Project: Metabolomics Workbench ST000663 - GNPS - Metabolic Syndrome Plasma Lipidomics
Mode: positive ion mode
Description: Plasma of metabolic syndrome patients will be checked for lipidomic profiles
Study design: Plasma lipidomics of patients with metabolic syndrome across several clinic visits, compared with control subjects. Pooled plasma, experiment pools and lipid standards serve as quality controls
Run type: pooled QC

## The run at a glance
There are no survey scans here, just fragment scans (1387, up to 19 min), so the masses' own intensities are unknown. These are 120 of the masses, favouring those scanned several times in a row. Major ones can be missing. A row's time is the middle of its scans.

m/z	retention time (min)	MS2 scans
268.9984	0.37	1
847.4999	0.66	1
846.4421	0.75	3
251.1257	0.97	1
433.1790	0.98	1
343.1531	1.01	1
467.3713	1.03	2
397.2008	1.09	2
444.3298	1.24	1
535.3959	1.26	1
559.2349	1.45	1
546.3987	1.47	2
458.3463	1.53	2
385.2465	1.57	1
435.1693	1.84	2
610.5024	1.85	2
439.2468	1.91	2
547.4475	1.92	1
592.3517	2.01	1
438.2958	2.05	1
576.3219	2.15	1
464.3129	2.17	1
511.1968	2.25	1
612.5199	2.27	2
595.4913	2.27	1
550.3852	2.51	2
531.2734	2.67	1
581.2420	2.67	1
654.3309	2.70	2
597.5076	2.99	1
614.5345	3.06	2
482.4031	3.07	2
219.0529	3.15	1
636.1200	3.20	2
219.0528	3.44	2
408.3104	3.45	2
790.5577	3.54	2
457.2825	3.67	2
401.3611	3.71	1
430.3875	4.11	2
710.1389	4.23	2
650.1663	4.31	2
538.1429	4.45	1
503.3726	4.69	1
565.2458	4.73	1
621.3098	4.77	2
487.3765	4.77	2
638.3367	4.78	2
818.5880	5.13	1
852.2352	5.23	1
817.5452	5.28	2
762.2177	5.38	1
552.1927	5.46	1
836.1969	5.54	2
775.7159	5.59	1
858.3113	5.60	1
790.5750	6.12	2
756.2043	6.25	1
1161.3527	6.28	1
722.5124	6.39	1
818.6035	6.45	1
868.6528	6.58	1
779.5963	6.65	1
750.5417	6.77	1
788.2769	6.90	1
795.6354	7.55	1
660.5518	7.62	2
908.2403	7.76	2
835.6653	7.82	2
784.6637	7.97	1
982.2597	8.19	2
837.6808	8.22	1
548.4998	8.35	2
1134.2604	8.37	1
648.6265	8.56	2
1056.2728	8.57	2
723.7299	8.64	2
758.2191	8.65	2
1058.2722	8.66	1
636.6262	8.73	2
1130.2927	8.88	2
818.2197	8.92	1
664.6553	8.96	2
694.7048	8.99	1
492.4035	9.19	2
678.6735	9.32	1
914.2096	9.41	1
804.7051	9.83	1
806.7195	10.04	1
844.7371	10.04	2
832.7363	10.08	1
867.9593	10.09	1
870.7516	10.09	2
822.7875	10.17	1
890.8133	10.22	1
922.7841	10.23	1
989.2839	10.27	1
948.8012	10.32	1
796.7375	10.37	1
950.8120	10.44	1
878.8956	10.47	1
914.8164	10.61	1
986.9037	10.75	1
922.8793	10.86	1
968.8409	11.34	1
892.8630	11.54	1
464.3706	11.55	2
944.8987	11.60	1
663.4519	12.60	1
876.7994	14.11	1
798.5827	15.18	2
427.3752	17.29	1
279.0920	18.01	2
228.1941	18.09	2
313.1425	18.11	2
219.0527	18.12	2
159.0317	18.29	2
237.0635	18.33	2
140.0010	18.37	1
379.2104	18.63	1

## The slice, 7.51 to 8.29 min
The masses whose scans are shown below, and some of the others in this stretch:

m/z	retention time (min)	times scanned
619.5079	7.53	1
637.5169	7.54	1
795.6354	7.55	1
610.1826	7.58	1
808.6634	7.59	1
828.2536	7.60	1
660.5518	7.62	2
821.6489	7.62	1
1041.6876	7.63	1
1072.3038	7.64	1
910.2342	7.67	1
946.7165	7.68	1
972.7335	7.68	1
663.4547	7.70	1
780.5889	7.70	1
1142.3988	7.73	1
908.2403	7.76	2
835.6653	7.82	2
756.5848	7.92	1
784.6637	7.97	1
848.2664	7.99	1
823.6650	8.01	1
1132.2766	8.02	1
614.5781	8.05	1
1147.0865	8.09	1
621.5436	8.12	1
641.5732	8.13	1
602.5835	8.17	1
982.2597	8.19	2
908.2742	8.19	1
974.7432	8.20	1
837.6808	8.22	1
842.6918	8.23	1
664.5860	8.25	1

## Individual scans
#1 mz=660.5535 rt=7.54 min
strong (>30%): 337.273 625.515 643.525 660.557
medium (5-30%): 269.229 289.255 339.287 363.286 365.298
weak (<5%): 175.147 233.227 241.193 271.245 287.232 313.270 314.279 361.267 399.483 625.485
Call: [M+NH4]+ of DG 38:5, C41H70O5 (rule-based lipid annotation).
Peaks:
337.273 = C21H37O3+
625.515 = C41H69O4+ (loss of H2O + NH3)
643.525 = C41H71O5+ (loss of NH3)
660.557 = C41H74NO5+ precursor

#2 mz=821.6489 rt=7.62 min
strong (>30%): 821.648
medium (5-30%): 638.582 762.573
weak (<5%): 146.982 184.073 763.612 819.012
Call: C46H91N2NaO6P+; most likely C46H91N2O6P as [M+Na]+. No structure assigned. Class: Sphingolipids.
Peaks:
762.573 = C43H82NNaO6P+ (loss of C3H9N)
821.648 = C46H91N2NaO6P+ precursor

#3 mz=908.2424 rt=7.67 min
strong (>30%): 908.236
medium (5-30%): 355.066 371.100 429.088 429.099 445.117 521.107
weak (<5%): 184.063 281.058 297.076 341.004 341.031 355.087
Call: Reads as siloxane background ion.

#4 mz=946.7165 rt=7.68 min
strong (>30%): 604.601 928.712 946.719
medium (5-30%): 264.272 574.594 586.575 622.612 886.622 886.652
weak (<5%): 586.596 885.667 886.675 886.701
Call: C52H100NO13+; most likely C52H99NO13 as [M+H]+. No structure assigned. Class: Sphingolipids.
Peaks:
574.594 = C39H76NO+
586.575 = C36H76NO4+
586.596 = C40H76NO+
604.601 = C40H78NO2+
622.612 = C40H80NO3+
928.712 = C52H98NO12+ (loss of H2O)
946.719 = C52H100NO13+ precursor

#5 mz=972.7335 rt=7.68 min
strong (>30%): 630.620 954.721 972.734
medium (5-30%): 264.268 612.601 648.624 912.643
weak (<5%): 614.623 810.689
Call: C54H101NO13, seen as [M+H]+: Hex2Cer 18:1;O2/24:1. Belongs to dihexosylceramide.
Peaks:
264.268 = C18H34N+
630.620 = C42H80NO2+
954.721 = C54H100NO12+ (loss of H2O)
972.734 = C54H102NO13+ precursor

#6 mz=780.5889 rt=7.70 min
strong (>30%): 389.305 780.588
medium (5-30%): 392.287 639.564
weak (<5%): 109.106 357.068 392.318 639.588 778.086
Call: The ion is C45H83NO7P+. Class: Glycerophospholipids.
Peaks:
389.305 = C25H41O3+
780.588 = C45H83NO7P+ precursor

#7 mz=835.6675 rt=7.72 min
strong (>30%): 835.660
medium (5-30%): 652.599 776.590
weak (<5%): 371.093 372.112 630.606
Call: C47H93N2NaO6P+; most likely C47H93N2O6P as [M+Na]+. No structure assigned. Class: Sphingolipids.
Peaks:
776.590 = C44H84NNaO6P+ (loss of C3H9N)
835.660 = C47H93N2NaO6P+ precursor

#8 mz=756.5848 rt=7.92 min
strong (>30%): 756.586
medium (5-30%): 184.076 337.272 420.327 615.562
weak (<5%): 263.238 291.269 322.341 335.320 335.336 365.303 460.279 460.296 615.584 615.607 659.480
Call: The ion is C43H83NO7P+. Class: Glycerophospholipids.
Peaks:
184.076 = C12H10NO+
263.238 = C18H31O+
337.272 = C21H37O3+
460.279 = C23H43NO6P+
615.584 = C38H80O3P+ (loss of C5H3NO4)
756.586 = C43H83NO7P+ precursor

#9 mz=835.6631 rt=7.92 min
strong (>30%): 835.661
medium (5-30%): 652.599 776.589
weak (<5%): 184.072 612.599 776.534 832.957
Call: [M+Na]+ of SM 42:2;O2, C47H93N2O6P.
Peaks:
776.589 = C44H84NNaO6P+ (loss of C3H9N)
835.661 = C47H93N2NaO6P+ precursor

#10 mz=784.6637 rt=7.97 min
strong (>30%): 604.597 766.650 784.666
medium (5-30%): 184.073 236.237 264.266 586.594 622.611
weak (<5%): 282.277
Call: C46H90NO8+; most likely C46H89NO8 as [M+H]+. No structure assigned. Class: Sphingolipids.
Peaks:
236.237 = C16H30N+
586.594 = C40H76NO+ (loss of C6H14O7)
604.597 = C44H76+•
622.611 = C40H80NO3+ (loss of C6H10O5)
766.650 = C46H88NO7+ (loss of H2O)
784.666 = C46H90NO8+ precursor

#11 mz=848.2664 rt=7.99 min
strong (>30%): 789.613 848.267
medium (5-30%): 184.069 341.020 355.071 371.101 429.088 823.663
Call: Reads as siloxane background ion. This scan alone may not settle the call.

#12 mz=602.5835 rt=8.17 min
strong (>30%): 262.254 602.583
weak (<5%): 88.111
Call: Likely the lipid Cer 40:2;O2 (C40H77NO3, [M+H-H2O]+). This scan alone may not settle the call.
Peaks:
262.254 = C18H32N+
602.583 = C40H76NO2+ precursor

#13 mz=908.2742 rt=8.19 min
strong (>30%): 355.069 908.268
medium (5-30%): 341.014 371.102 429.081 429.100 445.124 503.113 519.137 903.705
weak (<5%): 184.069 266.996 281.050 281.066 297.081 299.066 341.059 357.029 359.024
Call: Reads as siloxane background ion.

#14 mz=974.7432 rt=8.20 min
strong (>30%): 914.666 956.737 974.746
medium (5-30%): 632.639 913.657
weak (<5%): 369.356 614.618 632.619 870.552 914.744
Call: C54H104NO13+; most likely C54H103NO13 as [M+H]+. No structure assigned. Class: Sphingolipids.
Peaks:
914.666 = C51H94O13+•
956.737 = C54H102NO12+ (loss of H2O)
974.746 = C54H104NO13+ precursor

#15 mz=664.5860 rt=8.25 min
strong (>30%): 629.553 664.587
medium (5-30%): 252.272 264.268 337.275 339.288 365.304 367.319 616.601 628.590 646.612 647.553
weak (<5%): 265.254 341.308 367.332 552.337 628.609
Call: Best ion formula, uncertain: C41H78NO5+.
Peaks:
264.268 = C18H34N+
337.275 = C21H37O3+
339.288 = C21H39O3+
365.304 = C23H41O3+
367.319 = C23H43O3+
629.553 = C41H73O4+ (loss of H2O + NH3)
664.587 = C41H78NO5+ precursor

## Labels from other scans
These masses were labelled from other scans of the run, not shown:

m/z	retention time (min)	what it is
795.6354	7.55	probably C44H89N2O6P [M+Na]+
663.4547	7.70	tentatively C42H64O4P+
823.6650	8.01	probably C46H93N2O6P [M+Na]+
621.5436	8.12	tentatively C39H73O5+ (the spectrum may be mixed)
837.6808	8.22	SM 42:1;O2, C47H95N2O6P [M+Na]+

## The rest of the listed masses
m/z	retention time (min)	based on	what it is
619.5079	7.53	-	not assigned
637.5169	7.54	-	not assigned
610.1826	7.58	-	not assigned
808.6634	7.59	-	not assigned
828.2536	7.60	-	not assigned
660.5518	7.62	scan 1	DG 38:5, C41H70O5 [M+NH4]+
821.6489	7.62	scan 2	probably C46H91N2O6P [M+Na]+
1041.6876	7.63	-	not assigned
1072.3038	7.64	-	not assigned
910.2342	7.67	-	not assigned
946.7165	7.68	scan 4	probably C52H99NO13 [M+H]+
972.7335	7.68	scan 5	putatively Hex2Cer 18:1;O2/24:1, C54H101NO13 [M+H]+
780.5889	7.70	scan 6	C45H83NO7P+
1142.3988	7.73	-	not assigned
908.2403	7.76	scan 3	probably a siloxane background ion
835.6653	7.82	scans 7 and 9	SM 42:2;O2, C47H93N2O6P [M+Na]+
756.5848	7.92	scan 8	C43H83NO7P+
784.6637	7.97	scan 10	probably C46H89NO8 [M+H]+
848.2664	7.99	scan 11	probably a siloxane background ion
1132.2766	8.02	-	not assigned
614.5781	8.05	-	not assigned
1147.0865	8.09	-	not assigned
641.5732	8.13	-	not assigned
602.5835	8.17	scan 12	likely Cer 40:2;O2, C40H77NO3 [M+H-H2O]+
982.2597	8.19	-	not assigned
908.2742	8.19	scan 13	probably a siloxane background ion
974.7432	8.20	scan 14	probably C54H103NO13 [M+H]+
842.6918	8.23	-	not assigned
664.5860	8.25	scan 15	tentatively C41H78NO5+